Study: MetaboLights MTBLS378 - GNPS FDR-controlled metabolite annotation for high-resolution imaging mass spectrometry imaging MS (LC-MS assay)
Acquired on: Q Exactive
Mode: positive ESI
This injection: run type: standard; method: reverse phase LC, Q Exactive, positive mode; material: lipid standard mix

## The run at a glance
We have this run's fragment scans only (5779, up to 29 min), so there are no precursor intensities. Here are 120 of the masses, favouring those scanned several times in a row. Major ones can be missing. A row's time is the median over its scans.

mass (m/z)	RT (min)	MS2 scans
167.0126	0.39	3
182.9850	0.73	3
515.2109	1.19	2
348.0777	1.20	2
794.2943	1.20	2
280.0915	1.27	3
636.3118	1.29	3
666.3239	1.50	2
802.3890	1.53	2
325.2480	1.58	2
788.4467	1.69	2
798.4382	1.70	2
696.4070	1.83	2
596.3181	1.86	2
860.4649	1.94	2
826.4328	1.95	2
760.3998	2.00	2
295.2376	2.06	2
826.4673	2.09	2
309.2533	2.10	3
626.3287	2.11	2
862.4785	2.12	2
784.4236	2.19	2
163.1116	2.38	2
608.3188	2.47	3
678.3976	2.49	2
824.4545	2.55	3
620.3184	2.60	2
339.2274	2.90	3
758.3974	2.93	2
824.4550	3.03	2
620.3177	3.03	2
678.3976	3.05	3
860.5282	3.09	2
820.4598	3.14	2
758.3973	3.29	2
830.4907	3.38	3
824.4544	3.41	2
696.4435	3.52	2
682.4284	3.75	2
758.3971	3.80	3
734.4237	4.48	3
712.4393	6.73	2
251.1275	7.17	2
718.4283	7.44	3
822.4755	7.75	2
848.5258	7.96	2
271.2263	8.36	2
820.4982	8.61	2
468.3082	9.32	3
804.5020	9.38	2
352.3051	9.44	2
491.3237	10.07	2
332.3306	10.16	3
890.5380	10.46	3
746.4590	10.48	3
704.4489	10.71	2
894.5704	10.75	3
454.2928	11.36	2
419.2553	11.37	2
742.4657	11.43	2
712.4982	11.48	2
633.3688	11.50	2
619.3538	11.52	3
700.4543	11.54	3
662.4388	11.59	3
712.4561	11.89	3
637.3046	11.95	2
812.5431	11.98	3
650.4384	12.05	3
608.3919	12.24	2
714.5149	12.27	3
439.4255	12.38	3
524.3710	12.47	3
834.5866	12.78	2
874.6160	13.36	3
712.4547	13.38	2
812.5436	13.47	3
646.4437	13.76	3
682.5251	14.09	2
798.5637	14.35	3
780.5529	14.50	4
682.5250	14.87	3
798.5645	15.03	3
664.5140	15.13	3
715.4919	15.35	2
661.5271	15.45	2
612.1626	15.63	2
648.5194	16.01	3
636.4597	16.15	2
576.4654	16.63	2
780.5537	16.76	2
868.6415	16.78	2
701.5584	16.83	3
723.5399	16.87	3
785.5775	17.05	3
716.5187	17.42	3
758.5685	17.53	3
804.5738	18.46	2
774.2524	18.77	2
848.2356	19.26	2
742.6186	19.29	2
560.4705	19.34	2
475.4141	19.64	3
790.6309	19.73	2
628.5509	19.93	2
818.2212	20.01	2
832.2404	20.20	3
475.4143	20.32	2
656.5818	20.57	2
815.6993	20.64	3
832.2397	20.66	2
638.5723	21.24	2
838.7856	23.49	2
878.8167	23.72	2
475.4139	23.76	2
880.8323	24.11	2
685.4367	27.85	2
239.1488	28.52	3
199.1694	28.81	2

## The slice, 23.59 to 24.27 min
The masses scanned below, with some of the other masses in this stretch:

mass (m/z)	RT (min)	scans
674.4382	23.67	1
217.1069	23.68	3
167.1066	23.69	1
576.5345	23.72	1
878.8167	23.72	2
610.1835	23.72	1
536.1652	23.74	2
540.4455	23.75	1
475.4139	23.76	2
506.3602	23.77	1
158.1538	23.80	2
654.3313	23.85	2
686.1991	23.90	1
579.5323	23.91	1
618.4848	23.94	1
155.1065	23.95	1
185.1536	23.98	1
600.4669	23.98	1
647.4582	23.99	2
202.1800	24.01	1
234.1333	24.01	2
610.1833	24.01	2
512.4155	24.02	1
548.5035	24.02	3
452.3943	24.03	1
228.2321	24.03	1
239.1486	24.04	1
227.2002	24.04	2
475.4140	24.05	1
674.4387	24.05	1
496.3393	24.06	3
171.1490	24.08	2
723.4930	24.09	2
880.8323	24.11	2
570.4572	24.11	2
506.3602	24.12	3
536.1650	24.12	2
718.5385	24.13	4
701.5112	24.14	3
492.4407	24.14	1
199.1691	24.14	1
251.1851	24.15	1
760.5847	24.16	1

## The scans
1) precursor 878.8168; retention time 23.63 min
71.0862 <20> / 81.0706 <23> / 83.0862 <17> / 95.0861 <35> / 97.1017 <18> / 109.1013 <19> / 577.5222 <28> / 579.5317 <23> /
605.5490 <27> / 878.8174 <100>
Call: Fragments with one fitting formula: 109.1013 C8H13+, 97.1017 C7H13+, 95.0861 C7H11+, 83.0862 C6H11+, 81.0706 C6H9+, 71.0862 C5H11+. Formula: undetermined. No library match.

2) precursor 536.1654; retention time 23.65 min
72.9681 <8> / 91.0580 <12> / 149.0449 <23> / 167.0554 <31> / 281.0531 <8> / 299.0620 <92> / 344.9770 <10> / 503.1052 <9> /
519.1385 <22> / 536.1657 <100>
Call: Reads as siloxane background ion.

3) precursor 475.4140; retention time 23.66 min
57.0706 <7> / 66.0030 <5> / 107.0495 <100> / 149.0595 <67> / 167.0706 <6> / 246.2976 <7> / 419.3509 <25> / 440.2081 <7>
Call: [M+H]+ of C31H54O3; a weak lead is octadecyl 3-(3-tert-butyl-4-hydroxyphenyl)propanoate, CCCCCCCCCCCCCCCCCCOC(=O)CCc1ccc(O)c(C(C)(C)C)c1 or something close to it. This scan alone may not settle the call.
Fragment ions: m/z 57.0706 C4H9+; m/z 107.0495 C7H7O+; m/z 149.0595 C9H9O2+; m/z 167.0706 C9H11O3+

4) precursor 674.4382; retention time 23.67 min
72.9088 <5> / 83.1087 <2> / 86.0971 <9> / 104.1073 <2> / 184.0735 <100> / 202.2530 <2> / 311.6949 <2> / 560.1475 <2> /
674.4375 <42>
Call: Likely the lipid PS 29:1 (C35H66NO10P, [M+H-H2O]+).
Fragment ions: m/z 86.0971 C5H12N+; m/z 674.4375 C35H65NO9P+ precursor

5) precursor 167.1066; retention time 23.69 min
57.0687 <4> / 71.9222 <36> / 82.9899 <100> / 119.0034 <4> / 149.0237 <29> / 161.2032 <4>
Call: Likely formula C10H14O2 ([M+H]+, ion C10H15O2+). Some main peaks are unassigned, so the spectrum may be mixed.

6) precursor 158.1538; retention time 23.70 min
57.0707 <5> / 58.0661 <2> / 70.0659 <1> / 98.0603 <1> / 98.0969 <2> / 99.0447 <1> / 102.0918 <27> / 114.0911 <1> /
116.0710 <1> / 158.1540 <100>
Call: Likely formula C9H19NO ([M+H]+, ion C9H20NO+).
Fragment ions: m/z 57.0707 C4H9+ (loss of C5H11NO); m/z 58.0661 C3H8N+ (loss of C6H12O); m/z 70.0659 C4H8N+ (loss of C5H12O); m/z 98.0969 C6H12N+ (loss of C3H8O); m/z 102.0918 C5H12NO+ (loss of C4H8); m/z 114.0911 C6H12NO+ (loss of C3H8); m/z 158.1540 C9H20NO+ precursor

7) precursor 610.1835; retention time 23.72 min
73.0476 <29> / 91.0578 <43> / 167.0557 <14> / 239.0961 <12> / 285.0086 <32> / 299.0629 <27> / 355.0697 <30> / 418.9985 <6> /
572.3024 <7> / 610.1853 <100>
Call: Reads as siloxane background ion.

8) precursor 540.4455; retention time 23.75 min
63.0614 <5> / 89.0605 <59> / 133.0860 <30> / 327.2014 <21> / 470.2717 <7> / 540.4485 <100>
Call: [M+NH4]+ of C28H58O8; a weak lead is CCCCCCCCCCCCCCOCCOCCOCCOCCOCCOCCOCCO or something close to it. Class: Organooxygen compounds.
Fragment ions: m/z 327.2014 C14H31O8+; m/z 540.4485 C28H62NO8+ precursor

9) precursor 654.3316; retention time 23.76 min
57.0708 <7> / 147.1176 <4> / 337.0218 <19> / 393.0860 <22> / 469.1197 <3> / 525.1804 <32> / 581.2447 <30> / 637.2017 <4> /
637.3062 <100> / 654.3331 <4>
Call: Tentatively CC(C)(C)c1ccc(OP2(=O)OCC3(CO2)COP(=O)(Oc2ccc(C(C)(C)C)cc2C(C)(C)C)OC3)c(C(C)(C)C)c1 (C33H50O8P2, [M+NH4]+). Class: Organic phosphoric acids and derivatives.
Fragment ions: m/z 57.0708 C4H9+; m/z 525.1804 C25H35O8P2+ (loss of C8H19N); m/z 581.2447 C29H43O8P2+ (loss of C4H11N); m/z 637.3062 C33H51O8P2+ (loss of NH3); m/z 654.3331 C33H54NO8P2+ precursor
Candidates for C33H50O8P2 [M+NH4]+, with the chance of each: CC(C)(C)c1ccc(OP2(=O)OCC3(CO2)COP(=O)(Oc2ccc(C(C)(C)C)cc2C(C)(C)C)OC3)c(C(C)(C)C)c1: 0.65; not listed: 0.35

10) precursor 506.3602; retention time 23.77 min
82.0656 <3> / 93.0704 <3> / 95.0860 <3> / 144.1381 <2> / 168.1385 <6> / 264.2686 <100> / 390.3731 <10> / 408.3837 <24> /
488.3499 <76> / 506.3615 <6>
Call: Likely the lipid CerP 26:1;O2 (C26H52NO6P, [M+H]+).
Fragment ions: m/z 168.1385 C10H18NO+; m/z 264.2686 C18H34N+; m/z 408.3837 C26H50NO2+ (loss of H3PO4); m/z 506.3615 C26H53NO6P+ precursor

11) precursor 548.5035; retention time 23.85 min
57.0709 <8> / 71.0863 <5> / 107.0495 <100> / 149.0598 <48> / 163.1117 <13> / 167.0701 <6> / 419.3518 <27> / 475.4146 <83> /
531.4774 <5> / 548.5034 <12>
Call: Likely Irganox 1076, CCCCCCCCCCCCCCCCCCOC(=O)CCc1cc(C(C)(C)C)c(O)c(C(C)(C)C)c1 or a close isomer (C35H62O3, [M+NH4]+). Class: Fatty Acyls.
Fragment ions: m/z 57.0709 C4H9+; m/z 71.0863 C5H11+; m/z 107.0495 C7H7O+; m/z 149.0598 C9H9O2+; m/z 163.1117 C11H15O+; m/z 167.0701 C9H11O3+; m/z 475.4146 C31H55O3+ (loss of C4H11N); m/z 531.4774 C35H63O3+ (loss of NH3); m/z 548.5034 C35H66NO3+ precursor

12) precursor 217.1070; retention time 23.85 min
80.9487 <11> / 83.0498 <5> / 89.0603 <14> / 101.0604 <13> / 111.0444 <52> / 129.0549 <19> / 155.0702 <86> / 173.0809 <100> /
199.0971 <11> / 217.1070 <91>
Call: Tentatively Lactone G (AA-DEG), O=C1CCCCC(=O)OCCOCCO1 (C10H16O5, [M+H]+).
Fragment ions: m/z 83.0498 C5H7O+ (loss of C5H10O4); m/z 89.0603 C4H9O2+ (loss of C6H8O3); m/z 101.0604 C5H9O2+ (loss of C5H8O3); m/z 111.0444 C6H7O2+ (loss of C4H10O3); m/z 129.0549 C6H9O3+ (loss of C4H8O2); m/z 155.0702 C8H11O3+ (loss of C2H6O2); m/z 173.0809 C8H13O4+ (loss of C2H4O); m/z 199.0971 C10H15O4+ (loss of H2O); m/z 217.1070 C10H17O5+ precursor
Candidates for C10H16O5 [M+H]+, with the chance of each: Lactone G (AA-DEG), O=C1CCCCC(=O)OCCOCCO1: 0.61; not listed: 0.39

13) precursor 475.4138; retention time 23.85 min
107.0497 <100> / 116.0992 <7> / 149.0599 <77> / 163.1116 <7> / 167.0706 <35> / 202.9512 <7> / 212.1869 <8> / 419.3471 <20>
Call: Likely octadecyl 3-(3-tert-butyl-4-hydroxyphenyl)propanoate, CCCCCCCCCCCCCCCCCCOC(=O)CCc1ccc(O)c(C(C)(C)C)c1 or a close isomer (C31H54O3, [M+H]+). Class: Fatty Acyls.
Fragment ions: m/z 107.0497 C7H7O+; m/z 149.0599 C9H9O2+; m/z 163.1116 C11H15O+; m/z 167.0706 C9H11O3+

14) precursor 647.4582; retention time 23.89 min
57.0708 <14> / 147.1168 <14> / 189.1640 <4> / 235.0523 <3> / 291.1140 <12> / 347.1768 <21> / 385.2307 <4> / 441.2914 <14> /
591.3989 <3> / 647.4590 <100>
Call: The ion is C42H64O3P+.

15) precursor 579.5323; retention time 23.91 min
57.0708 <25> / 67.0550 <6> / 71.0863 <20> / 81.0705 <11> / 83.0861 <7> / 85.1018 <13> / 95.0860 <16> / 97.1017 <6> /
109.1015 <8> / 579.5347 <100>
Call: Likely formula C37H72O5 ([M+H-H2O]+, ion C37H71O4+). Class: Glycerolipids.
Fragment ions: m/z 57.0708 C4H9+; m/z 67.0550 C5H7+; m/z 71.0863 C5H11+; m/z 81.0705 C6H9+; m/z 83.0861 C6H11+; m/z 85.1018 C6H13+; m/z 95.0860 C7H11+; m/z 97.1017 C7H13+; m/z 109.1015 C8H13+; m/z 579.5347 C37H71O4+ precursor

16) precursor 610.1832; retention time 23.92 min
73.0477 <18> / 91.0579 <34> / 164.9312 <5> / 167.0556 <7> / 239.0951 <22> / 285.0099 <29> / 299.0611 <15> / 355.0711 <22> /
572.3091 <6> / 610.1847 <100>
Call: Reads as siloxane background ion.

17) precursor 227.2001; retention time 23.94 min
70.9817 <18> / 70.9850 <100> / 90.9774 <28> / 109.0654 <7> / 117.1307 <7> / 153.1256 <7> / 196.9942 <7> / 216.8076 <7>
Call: Best ion formula, uncertain: C14H27O2+. Some main peaks are unassigned, so the spectrum may be mixed.

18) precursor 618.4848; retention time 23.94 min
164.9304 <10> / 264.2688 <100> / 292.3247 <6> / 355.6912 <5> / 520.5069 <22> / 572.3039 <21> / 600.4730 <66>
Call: The ion is C34H69NO6P+. This scan alone may not settle the call.

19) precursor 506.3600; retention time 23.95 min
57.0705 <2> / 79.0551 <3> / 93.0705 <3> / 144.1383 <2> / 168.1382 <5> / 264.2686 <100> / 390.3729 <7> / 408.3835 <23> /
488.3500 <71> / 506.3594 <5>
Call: Likely the lipid CerP 26:1;O2 (C26H52NO6P, [M+H]+).
Fragment ions: m/z 168.1382 C10H18NO+; m/z 264.2686 C18H34N+; m/z 488.3500 C26H51NO5P+ (loss of H2O); m/z 506.3594 C26H53NO6P+ precursor

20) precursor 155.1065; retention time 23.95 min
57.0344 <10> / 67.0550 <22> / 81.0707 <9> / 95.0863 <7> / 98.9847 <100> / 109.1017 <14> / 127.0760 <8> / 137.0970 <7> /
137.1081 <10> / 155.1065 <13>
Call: Best ion formula, uncertain: C9H15O2+. The call may need more than this one scan. Some main peaks are unassigned, so the spectrum may be mixed.

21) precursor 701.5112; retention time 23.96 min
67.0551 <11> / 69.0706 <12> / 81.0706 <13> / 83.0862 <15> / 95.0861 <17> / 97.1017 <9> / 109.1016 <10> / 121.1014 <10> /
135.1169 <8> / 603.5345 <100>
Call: The ion is C39H74O8P+.

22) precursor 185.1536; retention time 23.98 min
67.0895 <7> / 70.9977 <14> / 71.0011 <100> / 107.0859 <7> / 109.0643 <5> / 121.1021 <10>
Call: Best ion formula, uncertain: C11H21O2+. Some main peaks are unassigned, so the spectrum may be mixed.

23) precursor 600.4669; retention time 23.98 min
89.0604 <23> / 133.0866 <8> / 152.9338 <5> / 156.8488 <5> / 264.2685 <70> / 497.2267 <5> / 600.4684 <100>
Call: The ion is C30H66NO10+.

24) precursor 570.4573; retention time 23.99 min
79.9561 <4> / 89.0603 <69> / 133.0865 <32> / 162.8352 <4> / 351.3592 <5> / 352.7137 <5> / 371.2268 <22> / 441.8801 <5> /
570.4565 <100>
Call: Likely formula C29H60O9 ([M+NH4]+, ion C29H64NO9+). This scan alone may not settle the call.
Fragment ions: m/z 89.0603 C4H9O2+; m/z 133.0865 C6H13O3+; m/z 570.4565 C29H64NO9+ precursor
Candidates for C29H60O9 [M+NH4]+, with the chance of each: CCCCCCCCCCCC(C)OCCOCCOCCOCCOCCOCCOCCOCCO: 0.19; CCCCCCCCCCCCCOCCOCCOCCOCCOCCOCCOCCOCCO: 0.05; not listed: 0.76

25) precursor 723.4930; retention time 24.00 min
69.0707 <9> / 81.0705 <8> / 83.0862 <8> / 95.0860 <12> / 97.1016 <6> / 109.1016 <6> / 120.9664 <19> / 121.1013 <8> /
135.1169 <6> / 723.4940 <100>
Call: Best ion formula, uncertain: C39H73NaO8P+. Class: Glycerophospholipids.
Fragment ions: m/z 69.0707 C5H9+; m/z 81.0705 C6H9+; m/z 83.0862 C6H11+; m/z 95.0860 C7H11+; m/z 97.1016 C7H13+; m/z 109.1016 C8H13+; m/z 121.1013 C9H13+; m/z 135.1169 C10H15+; m/z 723.4940 C39H73NaO8P+ precursor

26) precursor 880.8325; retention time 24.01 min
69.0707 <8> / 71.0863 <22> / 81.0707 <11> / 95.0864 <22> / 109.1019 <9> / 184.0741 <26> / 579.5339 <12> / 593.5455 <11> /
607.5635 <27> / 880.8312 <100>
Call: Fragments with one fitting formula: 109.1019 C8H13+, 95.0864 C7H11+, 81.0707 C6H9+, 71.0863 C5H11+, 69.0707 C5H9+. Formula: undetermined. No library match.

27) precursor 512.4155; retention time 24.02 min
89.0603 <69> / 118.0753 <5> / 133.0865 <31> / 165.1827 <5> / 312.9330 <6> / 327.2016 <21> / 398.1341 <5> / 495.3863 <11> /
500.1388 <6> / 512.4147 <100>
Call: Fragments with one fitting formula: 133.0865 C6H13O3+, 89.0603 C4H9O2+. Commonly read as 133.0865 (polyethylene glycol unit), 89.0603 (polyethylene glycol unit), though other structures fit. Formula: undetermined. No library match.

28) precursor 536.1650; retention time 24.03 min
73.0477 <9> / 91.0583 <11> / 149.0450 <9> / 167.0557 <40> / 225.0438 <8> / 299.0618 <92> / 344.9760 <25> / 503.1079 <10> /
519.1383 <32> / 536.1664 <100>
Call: Reads as siloxane background ion.

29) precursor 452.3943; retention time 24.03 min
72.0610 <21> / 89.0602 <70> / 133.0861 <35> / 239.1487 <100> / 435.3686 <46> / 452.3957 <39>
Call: Likely formula C24H50O6 ([M+NH4]+, ion C24H54NO6+).
Fragment ions: m/z 435.3686 C24H51O6+ (loss of NH3); m/z 452.3957 C24H54NO6+ precursor
Candidates for C24H50O6 [M+NH4]+, with the chance of each: CCCCCCCCCCCCCCOCCOCCOCCOCCOCCO: 0.43; CCCCCCCOCCOCCOCCOCCOCCOCCCCCCC: 0.03; not listed: 0.54

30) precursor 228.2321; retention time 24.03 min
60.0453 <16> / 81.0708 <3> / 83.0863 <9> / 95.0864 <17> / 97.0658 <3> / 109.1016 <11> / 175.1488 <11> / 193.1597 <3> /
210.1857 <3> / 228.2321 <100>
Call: Likely formula C14H29NO ([M+H]+, ion C14H30NO+).
Fragment ions: m/z 60.0453 C2H6NO+ (loss of C12H24); m/z 81.0708 C6H9+; m/z 83.0863 C6H11+ (loss of C8H19NO); m/z 95.0864 C7H11+; m/z 97.0658 C6H9O+; m/z 109.1016 C8H13+; m/z 228.2321 C14H30NO+ precursor

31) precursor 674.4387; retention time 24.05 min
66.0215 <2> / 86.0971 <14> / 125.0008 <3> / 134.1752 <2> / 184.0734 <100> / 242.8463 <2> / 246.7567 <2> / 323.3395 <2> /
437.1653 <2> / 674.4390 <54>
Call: Best ion formula, uncertain: C35H65NO9P+. Class: Glycerophospholipids.
Fragment ions: m/z 86.0971 C5H12N+; m/z 674.4390 C35H65NO9P+ precursor

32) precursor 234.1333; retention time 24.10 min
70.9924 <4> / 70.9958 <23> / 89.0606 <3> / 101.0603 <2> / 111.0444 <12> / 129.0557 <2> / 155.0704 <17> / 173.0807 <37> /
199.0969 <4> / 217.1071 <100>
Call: The ion is C10H20NO5+.
Fragment ions: m/z 111.0444 C6H7O2+; m/z 155.0704 C8H11O3+; m/z 173.0807 C8H13O4+ (loss of C2H7NO); m/z 217.1071 C10H17O5+ (loss of NH3)

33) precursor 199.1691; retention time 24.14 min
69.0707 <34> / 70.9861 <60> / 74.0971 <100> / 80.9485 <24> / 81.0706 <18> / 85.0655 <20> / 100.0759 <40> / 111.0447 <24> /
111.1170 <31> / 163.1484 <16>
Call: Likely formula C12H22O2 ([M+H]+, ion C12H23O2+). Some main peaks are unassigned, so the spectrum may be mixed.

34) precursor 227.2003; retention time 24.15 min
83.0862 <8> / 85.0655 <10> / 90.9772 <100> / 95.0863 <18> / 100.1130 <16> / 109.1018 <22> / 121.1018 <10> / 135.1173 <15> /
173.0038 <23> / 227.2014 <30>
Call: Likely formula C14H26O2 ([M+H]+, ion C14H27O2+). Some main peaks are unassigned, so the spectrum may be mixed.

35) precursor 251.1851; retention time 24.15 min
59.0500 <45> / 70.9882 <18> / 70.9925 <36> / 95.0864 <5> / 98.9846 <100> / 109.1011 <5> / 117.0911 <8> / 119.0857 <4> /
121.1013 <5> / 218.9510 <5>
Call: Best ion formula, uncertain: C12H27O5+. The call may need more than this one scan. Some main peaks are unassigned, so the spectrum may be mixed.

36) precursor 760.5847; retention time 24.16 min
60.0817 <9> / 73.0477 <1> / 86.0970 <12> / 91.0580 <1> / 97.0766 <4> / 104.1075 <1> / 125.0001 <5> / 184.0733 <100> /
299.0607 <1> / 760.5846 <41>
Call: [M+H]+ of PC 34:1, C42H82NO8P (rule-based lipid annotation).
Fragment ions: m/z 60.0817 C3H10N+; m/z 86.0970 C5H12N+; m/z 760.5846 C42H83NO8P+ precursor

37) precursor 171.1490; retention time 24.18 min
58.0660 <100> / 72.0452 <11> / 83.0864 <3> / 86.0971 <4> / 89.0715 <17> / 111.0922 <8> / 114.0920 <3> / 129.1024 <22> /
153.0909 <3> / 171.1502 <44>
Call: The ion is C9H19N2O+.
Fragment ions: m/z 58.0660 C3H8N+ (loss of C6H11NO); m/z 72.0452 C3H6NO+ (loss of C6H13N); m/z 89.0715 C3H9N2O+ (loss of C6H10); m/z 111.0922 C6H11N2+ (loss of C3H8O); m/z 129.1024 C6H13N2O+ (loss of C3H6); m/z 171.1502 C9H19N2O+ precursor
Candidates for C9H18N2O [M+H]+, with the chance of each: 3-Cyclohexyl-1,1-dimethylurea, CN(C)C(=O)NC1CCCCC1: 0.11; not listed: 0.89

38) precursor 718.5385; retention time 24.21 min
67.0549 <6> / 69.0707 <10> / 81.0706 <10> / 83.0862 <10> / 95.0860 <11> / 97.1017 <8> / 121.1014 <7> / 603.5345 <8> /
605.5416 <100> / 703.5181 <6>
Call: The ion is C39H77NO8P+. Class: Glycerophospholipids.
Fragment ions: m/z 67.0549 C5H7+; m/z 69.0707 C5H9+; m/z 81.0706 C6H9+; m/z 83.0862 C6H11+; m/z 95.0860 C7H11+; m/z 97.1017 C7H13+; m/z 121.1014 C9H13+; m/z 605.5416 C38H71NO4+•

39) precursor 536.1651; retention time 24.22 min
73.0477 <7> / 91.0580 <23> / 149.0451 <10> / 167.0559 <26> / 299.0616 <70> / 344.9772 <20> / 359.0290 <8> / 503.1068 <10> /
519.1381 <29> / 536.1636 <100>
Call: Reads as siloxane background ion.

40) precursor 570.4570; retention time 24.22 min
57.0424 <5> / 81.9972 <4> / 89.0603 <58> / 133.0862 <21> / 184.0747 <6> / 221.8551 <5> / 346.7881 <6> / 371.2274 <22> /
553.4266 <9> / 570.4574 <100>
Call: Likely formula C29H60O9 ([M+NH4]+, ion C29H64NO9+). This scan alone may not settle the call.
Fragment ions: m/z 89.0603 C4H9O2+; m/z 133.0862 C6H13O3+; m/z 570.4574 C29H64NO9+ precursor
Candidates for C29H60O9 [M+NH4]+, with the chance of each: CCCCCCCCCCCC(C)OCCOCCOCCOCCOCCOCCOCCOCCO: 0.19; CCCCCCCCCCCCCOCCOCCOCCOCCOCCOCCOCCOCCO: 0.05; not listed: 0.76

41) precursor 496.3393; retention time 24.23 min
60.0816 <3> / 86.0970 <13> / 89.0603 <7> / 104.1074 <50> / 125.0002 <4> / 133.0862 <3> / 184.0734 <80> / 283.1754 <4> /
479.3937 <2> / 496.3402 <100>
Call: LPC 16:0, C24H50NO7P, [M+H]+; lysophosphatidylcholine by its class-specific fragments. Branching and the place of the chain on the backbone are not determined.
Fragment ions: m/z 86.0970 C5H12N+; m/z 104.1074 C5H14NO+; m/z 496.3402 C24H51NO7P+ precursor

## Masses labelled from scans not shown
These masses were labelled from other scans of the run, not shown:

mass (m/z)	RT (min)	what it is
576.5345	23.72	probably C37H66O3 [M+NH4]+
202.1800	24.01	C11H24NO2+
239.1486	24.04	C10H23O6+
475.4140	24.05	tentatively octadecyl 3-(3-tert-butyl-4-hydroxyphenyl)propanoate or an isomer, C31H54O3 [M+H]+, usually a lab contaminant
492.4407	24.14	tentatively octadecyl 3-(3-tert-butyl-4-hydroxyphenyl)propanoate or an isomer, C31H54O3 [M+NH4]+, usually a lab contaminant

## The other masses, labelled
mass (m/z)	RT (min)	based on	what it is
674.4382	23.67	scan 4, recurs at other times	likely PS 29:1, C35H66NO10P [M+H-H2O]+ (perhaps background, or a peak's tail)
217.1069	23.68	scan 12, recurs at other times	tentatively Lactone G (AA-DEG), C10H16O5 [M+H]+, usually a lab contaminant (perhaps background, or a peak's tail)
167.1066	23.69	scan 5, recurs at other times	probably C10H14O2 [M+H]+ (the spectrum may be mixed) (perhaps background, or a peak's tail)
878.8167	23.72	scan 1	unassigned
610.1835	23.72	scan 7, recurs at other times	probably a siloxane background ion (perhaps background, or a peak's tail)
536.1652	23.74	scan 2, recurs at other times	probably a siloxane background ion (perhaps background, or a peak's tail)
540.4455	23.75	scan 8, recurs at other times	tentatively CCCCCCCCCCCCCCOCCOCCOCCOCCOCCOCCOCCO or an isomer, C28H58O8 [M+NH4]+, usually a lab contaminant (perhaps background, or a peak's tail)
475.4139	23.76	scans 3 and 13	likely octadecyl 3-(3-tert-butyl-4-hydroxyphenyl)propanoate or an isomer, C31H54O3 [M+H]+, usually a lab contaminant
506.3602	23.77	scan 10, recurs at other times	likely CerP 26:1;O2, C26H52NO6P [M+H]+, often an added standard (perhaps background, or a peak's tail)
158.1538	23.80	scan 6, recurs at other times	probably C9H19NO [M+H]+ (perhaps background, or a peak's tail)
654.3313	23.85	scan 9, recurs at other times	tentatively CC(C)(C)c1ccc(OP2(=O)OCC3(CO2)COP(=O)(Oc2ccc(C(C)(C)C)cc2C(C)(C)C)OC3)c(C(C)(C)C)c1, C33H50O8P2 [M+NH4]+, usually a lab contaminant (perhaps background, or a peak's tail)
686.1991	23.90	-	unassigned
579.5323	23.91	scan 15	probably C37H72O5 [M+H-H2O]+
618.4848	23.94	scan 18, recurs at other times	probably C34H69NO6P+ (perhaps background, or a peak's tail)
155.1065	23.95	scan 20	tentatively C9H15O2+ (the spectrum may be mixed)
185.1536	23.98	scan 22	tentatively C11H21O2+ (the spectrum may be mixed)
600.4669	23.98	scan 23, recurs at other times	probably C30H66NO10+ (perhaps background, or a peak's tail)
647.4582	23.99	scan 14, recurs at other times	probably C42H64O3P+ (perhaps background, or a peak's tail)
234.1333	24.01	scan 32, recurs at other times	C10H20NO5+ (perhaps background, or a peak's tail)
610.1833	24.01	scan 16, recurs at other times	probably a siloxane background ion (perhaps background, or a peak's tail)
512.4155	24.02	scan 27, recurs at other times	unassigned (perhaps background, or a peak's tail)
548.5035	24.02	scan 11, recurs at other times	likely Irganox 1076 or an isomer, C35H62O3 [M+NH4]+, usually a lab contaminant (perhaps background, or a peak's tail)
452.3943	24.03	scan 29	probably C24H50O6 [M+NH4]+
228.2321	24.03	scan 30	probably C14H29NO [M+H]+
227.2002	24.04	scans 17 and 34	probably C14H26O2 [M+H]+ (the spectrum may be mixed)
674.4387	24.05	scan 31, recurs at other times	tentatively C35H65NO9P+ (perhaps background, or a peak's tail)
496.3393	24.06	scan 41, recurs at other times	LPC 16:0, C24H50NO7P [M+H]+ (perhaps background, or a peak's tail)
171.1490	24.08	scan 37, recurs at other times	C9H19N2O+ (perhaps background, or a peak's tail)
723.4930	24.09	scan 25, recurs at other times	tentatively C39H73NaO8P+ (perhaps background, or a peak's tail)
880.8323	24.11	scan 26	unassigned
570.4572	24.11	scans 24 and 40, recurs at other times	probably C29H60O9 [M+NH4]+ (perhaps background, or a peak's tail)
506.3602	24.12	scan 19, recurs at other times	likely CerP 26:1;O2, C26H52NO6P [M+H]+, often an added standard (perhaps background, or a peak's tail)
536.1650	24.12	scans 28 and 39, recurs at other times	probably a siloxane background ion (perhaps background, or a peak's tail)
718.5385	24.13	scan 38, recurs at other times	C39H77NO8P+ (perhaps background, or a peak's tail)
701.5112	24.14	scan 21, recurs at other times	probably C39H74O8P+ (perhaps background, or a peak's tail)
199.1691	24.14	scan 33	probably C12H22O2 [M+H]+ (the spectrum may be mixed)
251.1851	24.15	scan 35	tentatively C12H27O5+ (the spectrum may be mixed)
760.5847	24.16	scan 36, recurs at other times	PC 34:1, C42H82NO8P [M+H]+ (perhaps background, or a peak's tail)